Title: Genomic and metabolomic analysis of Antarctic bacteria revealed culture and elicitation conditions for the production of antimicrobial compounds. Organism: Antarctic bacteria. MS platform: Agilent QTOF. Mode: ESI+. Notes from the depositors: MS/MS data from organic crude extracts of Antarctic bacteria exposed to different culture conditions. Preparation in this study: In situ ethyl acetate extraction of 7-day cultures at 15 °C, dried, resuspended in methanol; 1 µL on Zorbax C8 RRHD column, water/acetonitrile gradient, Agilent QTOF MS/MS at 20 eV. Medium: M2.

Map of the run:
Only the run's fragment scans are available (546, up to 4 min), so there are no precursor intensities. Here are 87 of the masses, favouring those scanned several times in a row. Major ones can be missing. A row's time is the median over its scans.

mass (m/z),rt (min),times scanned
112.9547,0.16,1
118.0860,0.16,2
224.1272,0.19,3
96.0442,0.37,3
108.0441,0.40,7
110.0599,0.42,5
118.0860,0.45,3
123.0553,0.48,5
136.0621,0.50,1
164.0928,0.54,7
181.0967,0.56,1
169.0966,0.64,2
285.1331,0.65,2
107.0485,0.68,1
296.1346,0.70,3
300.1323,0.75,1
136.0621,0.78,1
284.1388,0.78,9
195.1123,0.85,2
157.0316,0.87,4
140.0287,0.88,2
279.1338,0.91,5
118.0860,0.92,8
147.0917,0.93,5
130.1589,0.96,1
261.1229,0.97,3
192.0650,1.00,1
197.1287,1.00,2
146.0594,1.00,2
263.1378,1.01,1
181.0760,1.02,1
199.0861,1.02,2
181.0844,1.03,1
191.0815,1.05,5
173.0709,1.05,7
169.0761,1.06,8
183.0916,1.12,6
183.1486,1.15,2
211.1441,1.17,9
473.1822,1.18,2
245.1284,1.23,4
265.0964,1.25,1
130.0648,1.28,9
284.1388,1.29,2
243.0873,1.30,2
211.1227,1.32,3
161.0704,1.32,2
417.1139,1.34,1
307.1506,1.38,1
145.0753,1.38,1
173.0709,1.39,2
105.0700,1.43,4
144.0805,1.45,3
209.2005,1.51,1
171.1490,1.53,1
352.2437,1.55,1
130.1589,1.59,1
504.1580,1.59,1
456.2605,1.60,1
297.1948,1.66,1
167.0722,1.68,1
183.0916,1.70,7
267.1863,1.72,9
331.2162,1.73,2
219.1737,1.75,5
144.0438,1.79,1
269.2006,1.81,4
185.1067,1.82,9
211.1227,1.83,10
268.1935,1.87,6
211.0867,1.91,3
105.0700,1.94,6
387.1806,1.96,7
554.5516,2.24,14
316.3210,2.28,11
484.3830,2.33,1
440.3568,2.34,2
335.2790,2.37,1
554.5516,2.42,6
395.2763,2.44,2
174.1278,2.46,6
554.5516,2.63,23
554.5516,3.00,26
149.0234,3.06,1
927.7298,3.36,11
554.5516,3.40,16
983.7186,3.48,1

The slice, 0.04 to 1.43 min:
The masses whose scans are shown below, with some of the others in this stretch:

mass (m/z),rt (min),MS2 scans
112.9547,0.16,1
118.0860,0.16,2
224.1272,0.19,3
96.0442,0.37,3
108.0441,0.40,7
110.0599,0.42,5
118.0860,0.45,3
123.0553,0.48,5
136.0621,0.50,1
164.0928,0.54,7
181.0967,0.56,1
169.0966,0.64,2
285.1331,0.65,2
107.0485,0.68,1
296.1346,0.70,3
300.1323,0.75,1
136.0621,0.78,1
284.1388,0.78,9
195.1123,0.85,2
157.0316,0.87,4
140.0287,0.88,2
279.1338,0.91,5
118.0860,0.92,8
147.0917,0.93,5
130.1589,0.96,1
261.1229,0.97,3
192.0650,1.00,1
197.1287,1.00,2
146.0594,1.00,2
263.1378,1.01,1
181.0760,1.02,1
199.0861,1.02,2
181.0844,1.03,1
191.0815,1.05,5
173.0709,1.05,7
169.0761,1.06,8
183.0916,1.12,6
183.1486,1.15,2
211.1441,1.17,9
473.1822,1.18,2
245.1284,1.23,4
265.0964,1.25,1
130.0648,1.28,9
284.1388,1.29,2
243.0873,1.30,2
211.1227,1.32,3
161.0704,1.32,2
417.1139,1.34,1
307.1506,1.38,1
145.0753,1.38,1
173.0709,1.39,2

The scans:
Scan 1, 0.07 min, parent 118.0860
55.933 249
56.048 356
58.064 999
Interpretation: The ion is C5H12NO2+. A better scan would help confirm this.
Peaks: 58.064 C3H8N+ (loss of C2H4O2)

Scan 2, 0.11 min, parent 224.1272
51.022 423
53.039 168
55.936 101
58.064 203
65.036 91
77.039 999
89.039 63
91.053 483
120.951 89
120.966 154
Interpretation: The ion is C12H18NO3+. A better scan would help confirm this.
Peaks: 51.022 C4H3+; 53.039 C4H5+; 58.064 C3H8N+; 77.039 C6H5+; 89.039 C7H5+; 91.053 C7H7+

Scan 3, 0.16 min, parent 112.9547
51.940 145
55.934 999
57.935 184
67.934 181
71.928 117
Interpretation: Likely inorganic or metal-containing ion. A better scan would help confirm this.

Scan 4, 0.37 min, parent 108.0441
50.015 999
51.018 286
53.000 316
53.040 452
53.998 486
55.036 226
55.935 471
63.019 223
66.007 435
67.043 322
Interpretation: C6H6NO+; most likely C6H5NO as [M+H]+. No structure assigned.
Peaks: 53.040 C4H5+ (loss of C2HNO); 53.998 C2NO+ (loss of C4H6)
Candidates for C6H5NO [M+H]+, with the chance of each: Nitrosobenzene, O=Nc1ccccc1: 38%; Pyridine-3-carbaldehyde, O=Cc1cccnc1: 8%; Pyridine-2-carbaldehyde, O=Cc1ccccn1: 4%; other: 50%

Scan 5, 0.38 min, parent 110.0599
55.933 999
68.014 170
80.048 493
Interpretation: C6H8NO+; most likely C6H7NO as [M+H]+. No structure assigned. Much of the strong signal is not assigned to this ion.

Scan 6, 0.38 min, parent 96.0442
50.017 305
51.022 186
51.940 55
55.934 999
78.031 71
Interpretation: Best ion formula, uncertain: C5H6NO+. Much of the strong signal is not assigned to this ion.

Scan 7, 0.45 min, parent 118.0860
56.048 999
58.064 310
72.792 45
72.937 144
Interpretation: The ion is C5H12NO2+.
Peaks: 56.048 C3H6N+ (loss of C2H6O2); 58.064 C3H8N+ (loss of C2H4O2)

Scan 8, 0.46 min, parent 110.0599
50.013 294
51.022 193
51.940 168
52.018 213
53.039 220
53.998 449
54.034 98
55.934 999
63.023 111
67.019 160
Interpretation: C6H8NO+; most likely C6H7NO as [M+H]+. No structure assigned. Much of the strong signal is not assigned to this ion.

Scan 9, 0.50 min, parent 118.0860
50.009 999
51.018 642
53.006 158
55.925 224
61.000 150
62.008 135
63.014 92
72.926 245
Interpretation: The ion is C5H12NO2+. Much of the strong signal is not assigned to this ion.

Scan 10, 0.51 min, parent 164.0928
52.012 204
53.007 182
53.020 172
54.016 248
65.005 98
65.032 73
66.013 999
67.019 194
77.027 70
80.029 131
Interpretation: The ion is C7H10N5+. A better scan would help confirm this. Much of the strong signal is not assigned to this ion.

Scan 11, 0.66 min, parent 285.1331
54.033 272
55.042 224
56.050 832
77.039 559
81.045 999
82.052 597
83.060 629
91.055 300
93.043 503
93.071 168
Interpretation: Candidate ion formulas, none certain: C15H17N4O2+ 0.72. Top candidate: [M+H]+ of C15H16N4O2. Under C15H17N4O2+: peaks explained: 93.071 C7H9+, 93.043 C5H5N2+, 91.055 C7H7+, 83.060 C4H7N2+, 81.045 C4H5N2+, 77.039 C6H5+, 56.050 C3H6N+, 54.033 C3H4N+.

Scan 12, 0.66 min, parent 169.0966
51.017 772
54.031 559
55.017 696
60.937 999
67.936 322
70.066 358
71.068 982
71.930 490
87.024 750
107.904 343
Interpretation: The ion is C8H13N2O2+. A better scan would help confirm this. Much of the strong signal is not assigned to this ion.

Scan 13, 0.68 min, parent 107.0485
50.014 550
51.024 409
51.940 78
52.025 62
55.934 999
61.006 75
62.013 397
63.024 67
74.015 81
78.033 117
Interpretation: The ion is C7H7O+.
Peaks: 51.024 C4H3+ (loss of C3H4O); 63.024 C5H3+ (loss of C2H4O)

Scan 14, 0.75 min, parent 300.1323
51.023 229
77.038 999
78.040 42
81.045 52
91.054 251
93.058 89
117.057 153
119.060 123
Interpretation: C16H18N3O3+; most likely C16H17N3O3 as [M+H]+. No structure assigned.
Peaks: 51.023 C4H3+; 77.038 C6H5+; 81.045 C4H5N2+; 91.054 C7H7+; 119.060 C7H7N2+

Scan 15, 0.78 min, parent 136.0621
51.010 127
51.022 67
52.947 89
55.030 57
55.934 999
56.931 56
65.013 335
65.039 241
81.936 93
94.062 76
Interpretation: The ion is C5H6N5+. Much of the strong signal is not assigned to this ion.

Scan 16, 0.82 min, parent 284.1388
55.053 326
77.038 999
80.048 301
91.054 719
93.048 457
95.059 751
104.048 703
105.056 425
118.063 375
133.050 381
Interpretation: Best ion formula, uncertain: C16H18N3O2+.
Peaks: 55.053 C4H7+; 77.038 C6H5+; 80.048 C5H6N+; 91.054 C7H7+; 95.059 C5H7N2+; 104.048 C7H6N+; 118.063 C8H8N+

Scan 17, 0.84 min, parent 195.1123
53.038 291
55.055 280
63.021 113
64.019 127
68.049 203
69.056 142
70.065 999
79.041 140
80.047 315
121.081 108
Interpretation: Best ion formula, uncertain: C10H15N2O2+.
Peaks: 53.038 C4H5+; 55.055 C4H7+; 64.019 C4H2N+; 68.049 C4H6N+; 70.065 C4H8N+

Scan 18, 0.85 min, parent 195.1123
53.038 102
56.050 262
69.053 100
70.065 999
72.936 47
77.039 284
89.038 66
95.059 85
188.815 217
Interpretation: Best ion formula, uncertain: C10H15N2O2+.
Peaks: 53.038 C4H5+; 56.050 C3H6N+; 70.065 C4H8N+; 77.039 C6H5+; 89.038 C7H5+; 95.059 C5H7N2+
Candidates for C10H14N2O2 [M+H]+, with the chance of each: O=C1C2CCCN2C(=O)C2CCCN12: 30%; C=CCC1NC(=O)C2CCCN2C1=O: 5%; other: 65%

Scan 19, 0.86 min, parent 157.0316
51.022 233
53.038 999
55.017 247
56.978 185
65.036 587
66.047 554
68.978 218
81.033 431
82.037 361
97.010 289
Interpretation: C7H9O2S+; most likely C7H8O2S as [M+H]+. No structure assigned.
Peaks: 51.022 C4H3+; 53.038 C4H5+; 55.017 C3H3O+; 56.978 C2HS+; 68.978 C3HS+ (loss of C4H8O2); 81.033 C5H5O+ (loss of C2H4OS); 97.010 C5H5S+ (loss of C2H4O2)

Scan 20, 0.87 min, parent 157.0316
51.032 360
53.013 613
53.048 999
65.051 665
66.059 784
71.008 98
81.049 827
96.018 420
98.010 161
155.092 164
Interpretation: The ion is C7H9O2S+. A better scan would help confirm this. Much of the strong signal is not assigned to this ion.

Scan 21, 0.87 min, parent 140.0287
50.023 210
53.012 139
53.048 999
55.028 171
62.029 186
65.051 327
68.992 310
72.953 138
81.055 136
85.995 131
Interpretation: Low-mass fragments fit 53.012 C2HN2+.

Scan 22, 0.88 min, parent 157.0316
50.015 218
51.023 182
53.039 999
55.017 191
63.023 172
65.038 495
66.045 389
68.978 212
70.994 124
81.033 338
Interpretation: C7H9O2S+; most likely C7H8O2S as [M+H]+. No structure assigned.
Peaks: 51.023 C4H3+; 53.039 C4H5+; 55.017 C3H3O+; 63.023 C5H3+ (loss of C2H6O2S); 65.038 C5H5+ (loss of C2H4O2S); 68.978 C3HS+ (loss of C4H8O2); 70.994 C3H3S+ (loss of C4H6O2); 81.033 C5H5O+ (loss of C2H4OS)

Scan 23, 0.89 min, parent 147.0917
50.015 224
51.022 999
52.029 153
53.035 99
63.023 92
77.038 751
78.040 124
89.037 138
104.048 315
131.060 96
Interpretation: Likely Dimethylbenzimidazole, Cc1cc2nc[nH]c2cc1C (C9H10N2, [M+H]+).
Peaks: 51.022 C4H3+ (loss of C5H8N2); 63.023 C5H3+ (loss of C4H8N2); 77.038 C6H5+ phenyl; 89.037 C7H5+ (loss of C2H6N2); 104.048 C7H6N+ (loss of C2H5N); 131.060 C8H7N2+ (loss of CH4)
Candidates for C9H10N2 [M+H]+, with the chance of each: Dimethylbenzimidazole, Cc1cc2nc[nH]c2cc1C: 73%; other: 27%

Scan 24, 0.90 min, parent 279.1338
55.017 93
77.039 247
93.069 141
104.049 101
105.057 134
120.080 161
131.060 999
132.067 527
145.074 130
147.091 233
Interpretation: Likely alpha-ribazole, Cc1cc2ncn(C3OC(CO)C(O)C3O)c2cc1C (C14H18N2O4, [M+H]+). Likely class: Nucleoside and nucleotide analogues.
Peaks: 55.017 C3H3O+; 77.039 C6H5+ phenyl; 93.069 C7H9+; 104.049 C7H6N+; 120.080 C8H10N+; 131.060 C8H7N2+; 145.074 C9H9N2+; 147.091 C9H11N2+
Candidates for C14H18N2O4 [M+H]+, with the chance of each: alpha-ribazole, Cc1cc2ncn(C3OC(CO)C(O)C3O)c2cc1C: 77%; 2-(5,6-dimethylbenzimidazol-1-yl)oxane-3,4,5-triol, Cc1cc2ncn(C3OCC(O)C(O)C3O)c2cc1C: 4%; other: 19%

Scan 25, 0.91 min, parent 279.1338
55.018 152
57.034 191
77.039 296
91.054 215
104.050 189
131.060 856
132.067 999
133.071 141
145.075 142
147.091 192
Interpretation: Likely alpha-ribazole, Cc1cc2ncn(C3OC(CO)C(O)C3O)c2cc1C (C14H18N2O4, [M+H]+). Likely class: Nucleoside and nucleotide analogues.
Peaks: 55.018 C3H3O+; 57.034 C3H5O+; 77.039 C6H5+ phenyl; 91.054 C7H7+; 104.050 C7H6N+; 131.060 C8H7N2+; 145.075 C9H9N2+; 147.091 C9H11N2+
Candidates for C14H18N2O4 [M+H]+, with the chance of each: alpha-ribazole, Cc1cc2ncn(C3OC(CO)C(O)C3O)c2cc1C: 76%; 2-(5,6-dimethylbenzimidazol-1-yl)oxane-3,4,5-triol, Cc1cc2ncn(C3OCC(O)C(O)C3O)c2cc1C: 4%; other: 20%

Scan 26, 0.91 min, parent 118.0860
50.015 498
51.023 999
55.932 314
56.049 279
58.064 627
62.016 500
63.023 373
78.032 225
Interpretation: Best ion formula, uncertain: C5H12NO2+.
Peaks: 51.023 C4H3+; 56.049 C3H6N+ (loss of C2H6O2); 58.064 C3H8N+ (loss of C2H4O2)

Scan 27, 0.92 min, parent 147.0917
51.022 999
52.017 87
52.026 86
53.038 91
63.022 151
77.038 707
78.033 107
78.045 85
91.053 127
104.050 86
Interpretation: Likely Dimethylbenzimidazole, Cc1cc2nc[nH]c2cc1C (C9H10N2, [M+H]+).
Peaks: 51.022 C4H3+ (loss of C5H8N2); 52.017 C3H2N+ (loss of C6H9N); 53.038 C4H5+ (loss of C5H6N2); 63.022 C5H3+ (loss of C4H8N2); 77.038 C6H5+ phenyl; 78.033 C5H4N+ (loss of C4H7N); 91.053 C7H7+ (loss of C2H4N2); 104.050 C7H6N+ (loss of C2H5N)
Candidates for C9H10N2 [M+H]+, with the chance of each: Dimethylbenzimidazole, Cc1cc2nc[nH]c2cc1C: 71%; other: 29%

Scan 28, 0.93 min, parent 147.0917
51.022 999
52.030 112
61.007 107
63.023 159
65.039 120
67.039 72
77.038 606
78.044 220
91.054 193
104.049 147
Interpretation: Tentatively Dimethylbenzimidazole, Cc1cc2nc[nH]c2cc1C (C9H10N2, [M+H]+).
Peaks: 51.022 C4H3+ (loss of C5H8N2); 63.023 C5H3+ (loss of C4H8N2); 65.039 C5H5+ (loss of C4H6N2); 77.038 C6H5+ (loss of C3H6N2); 91.054 C7H7+ (loss of C2H4N2); 104.049 C7H6N+ (loss of C2H5N)
Candidates for C9H10N2 [M+H]+, with the chance of each: Dimethylbenzimidazole, Cc1cc2nc[nH]c2cc1C: 70%; other: 30%

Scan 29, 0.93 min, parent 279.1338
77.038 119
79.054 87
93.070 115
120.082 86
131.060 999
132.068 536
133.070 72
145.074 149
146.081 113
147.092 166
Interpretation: Likely alpha-ribazole, Cc1cc2ncn(C3OC(CO)C(O)C3O)c2cc1C (C14H18N2O4, [M+H]+). Likely class: Nucleoside and nucleotide analogues.
Peaks: 77.038 C6H5+ phenyl; 79.054 C6H7+; 93.070 C7H9+; 120.082 C8H10N+; 131.060 C8H7N2+; 146.081 C6H12NO3+; 147.092 C9H11N2+
Candidates for C14H18N2O4 [M+H]+, with the chance of each: alpha-ribazole, Cc1cc2ncn(C3OC(CO)C(O)C3O)c2cc1C: 76%; 2-(5,6-dimethylbenzimidazol-1-yl)oxane-3,4,5-triol, Cc1cc2ncn(C3OCC(O)C(O)C3O)c2cc1C: 4%; other: 20%

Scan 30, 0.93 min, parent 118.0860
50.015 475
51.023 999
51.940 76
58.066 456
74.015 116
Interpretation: Best ion formula, uncertain: C5H12NO2+. Likely class: Carboxylic acids and derivatives.
Peaks: 51.023 C4H3+; 58.066 C3H8N+ (loss of C2H4O2)

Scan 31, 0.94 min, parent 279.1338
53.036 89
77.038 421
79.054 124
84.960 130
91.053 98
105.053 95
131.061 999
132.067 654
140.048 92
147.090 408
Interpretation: Likely alpha-ribazole, Cc1cc2ncn(C3OC(CO)C(O)C3O)c2cc1C (C14H18N2O4, [M+H]+). Likely class: Nucleoside and nucleotide analogues.
Peaks: 77.038 C6H5+ phenyl; 79.054 C6H7+; 91.053 C7H7+; 105.053 C4H9O3+; 131.061 C8H7N2+; 140.048 C10H6N+; 147.090 C9H11N2+
Candidates for C14H18N2O4 [M+H]+, with the chance of each: alpha-ribazole, Cc1cc2ncn(C3OC(CO)C(O)C3O)c2cc1C: 74%; 2-(5,6-dimethylbenzimidazol-1-yl)oxane-3,4,5-triol, Cc1cc2ncn(C3OCC(O)C(O)C3O)c2cc1C: 4%; other: 22%

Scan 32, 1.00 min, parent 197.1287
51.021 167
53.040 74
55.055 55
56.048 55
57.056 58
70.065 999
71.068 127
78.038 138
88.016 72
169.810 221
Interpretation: Best ion formula, uncertain: C10H17N2O2+.
Peaks: 51.021 C4H3+; 53.040 C4H5+; 55.055 C4H7+; 70.065 C4H8N+

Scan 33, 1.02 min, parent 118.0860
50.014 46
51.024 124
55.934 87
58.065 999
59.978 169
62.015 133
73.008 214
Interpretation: Best ion formula, uncertain: C5H12NO2+. Likely class: Carboxylic acids and derivatives.
Peaks: 51.024 C4H3+; 58.065 C3H8N+ (loss of C2H4O2)

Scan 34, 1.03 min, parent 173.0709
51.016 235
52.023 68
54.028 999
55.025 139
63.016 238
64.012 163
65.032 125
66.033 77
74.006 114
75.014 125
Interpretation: The ion is C10H9N2O+. A better scan would help confirm this. Much of the strong signal is not assigned to this ion.

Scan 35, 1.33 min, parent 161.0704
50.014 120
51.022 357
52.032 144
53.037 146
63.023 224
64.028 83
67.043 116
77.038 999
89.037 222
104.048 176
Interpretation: C9H9N2O+; most likely C9H8N2O as [M+H]+. No structure assigned.
Peaks: 51.022 C4H3+; 53.037 C4H5+; 63.023 C5H3+ (loss of C4H6N2O); 77.038 C6H5+ (loss of C3H4N2O); 89.037 C7H5+ (loss of C2H4N2O); 104.048 C7H6N+ (loss of C2H3NO)

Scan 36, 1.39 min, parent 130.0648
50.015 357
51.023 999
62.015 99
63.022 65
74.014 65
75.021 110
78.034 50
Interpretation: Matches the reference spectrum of Quinoline. Formula C9H7N, ion [M+H]+, structure c1ccc2ncccc2c1. Class: Organoheterocyclic compounds / Quinolines and derivatives.
Peaks: 51.023 C4H3+ (loss of C5H5N); 63.022 C5H3+ (loss of C4H5N)

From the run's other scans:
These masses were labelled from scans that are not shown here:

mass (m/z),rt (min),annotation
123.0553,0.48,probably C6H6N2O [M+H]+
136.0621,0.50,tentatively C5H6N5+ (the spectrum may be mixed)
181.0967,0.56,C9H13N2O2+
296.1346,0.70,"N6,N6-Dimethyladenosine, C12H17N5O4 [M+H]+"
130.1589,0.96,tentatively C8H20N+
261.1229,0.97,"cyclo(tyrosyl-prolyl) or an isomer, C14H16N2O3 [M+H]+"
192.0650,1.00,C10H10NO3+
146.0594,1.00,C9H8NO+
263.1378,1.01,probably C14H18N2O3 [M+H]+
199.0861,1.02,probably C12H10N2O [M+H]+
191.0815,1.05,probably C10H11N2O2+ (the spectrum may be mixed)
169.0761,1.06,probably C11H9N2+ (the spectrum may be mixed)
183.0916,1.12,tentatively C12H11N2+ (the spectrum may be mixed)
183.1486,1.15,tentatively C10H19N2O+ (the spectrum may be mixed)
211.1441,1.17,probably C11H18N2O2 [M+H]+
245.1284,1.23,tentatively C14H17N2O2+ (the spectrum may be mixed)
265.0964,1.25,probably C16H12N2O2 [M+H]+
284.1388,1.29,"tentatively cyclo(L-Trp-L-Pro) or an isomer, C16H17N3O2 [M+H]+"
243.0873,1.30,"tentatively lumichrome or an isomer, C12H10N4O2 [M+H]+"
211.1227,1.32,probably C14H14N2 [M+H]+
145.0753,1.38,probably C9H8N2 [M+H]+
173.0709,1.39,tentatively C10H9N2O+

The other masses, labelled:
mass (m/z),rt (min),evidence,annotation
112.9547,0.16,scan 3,probably an inorganic or metal-containing ion
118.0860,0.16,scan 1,probably C5H12NO2+
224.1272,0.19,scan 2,probably C12H18NO3+
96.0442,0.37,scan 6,tentatively C5H6NO+ (the spectrum may be mixed)
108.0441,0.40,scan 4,probably C6H5NO [M+H]+
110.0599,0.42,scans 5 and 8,probably C6H7NO [M+H]+ (the spectrum may be mixed)
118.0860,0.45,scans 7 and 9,C5H12NO2+
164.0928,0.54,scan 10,probably C7H10N5+ (the spectrum may be mixed)
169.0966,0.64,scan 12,probably C8H13N2O2+ (the spectrum may be mixed)
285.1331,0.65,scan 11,unassigned
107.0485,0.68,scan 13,C7H7O+
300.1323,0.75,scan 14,probably C16H17N3O3 [M+H]+
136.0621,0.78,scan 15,probably C5H6N5+ (the spectrum may be mixed)
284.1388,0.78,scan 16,tentatively C16H18N3O2+
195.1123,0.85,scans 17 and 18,tentatively C10H15N2O2+
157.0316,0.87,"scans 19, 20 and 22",probably C7H8O2S [M+H]+
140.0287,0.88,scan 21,unassigned
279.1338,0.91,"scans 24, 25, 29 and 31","likely alpha-ribazole, C14H18N2O4 [M+H]+"
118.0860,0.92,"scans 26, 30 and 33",tentatively C5H12NO2+
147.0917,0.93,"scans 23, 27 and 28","likely Dimethylbenzimidazole, C9H10N2 [M+H]+"
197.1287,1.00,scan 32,tentatively C10H17N2O2+
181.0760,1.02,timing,probably [M+H-H2O]+ of the molecule that gives 199.0861 (C12H10N2O)
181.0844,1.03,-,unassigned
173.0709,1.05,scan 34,probably C10H9N2O+ (the spectrum may be mixed)
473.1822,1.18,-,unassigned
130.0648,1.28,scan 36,"putatively Quinoline, C9H7N [M+H]+"
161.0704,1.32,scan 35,probably C9H8N2O [M+H]+
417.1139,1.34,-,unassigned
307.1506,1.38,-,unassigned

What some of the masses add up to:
- At 1.02 min, 2 masses probably come from one molecule, C12H10N2O: 199.0861 [M+H]+ and 181.0760 [M+H-H2O]+.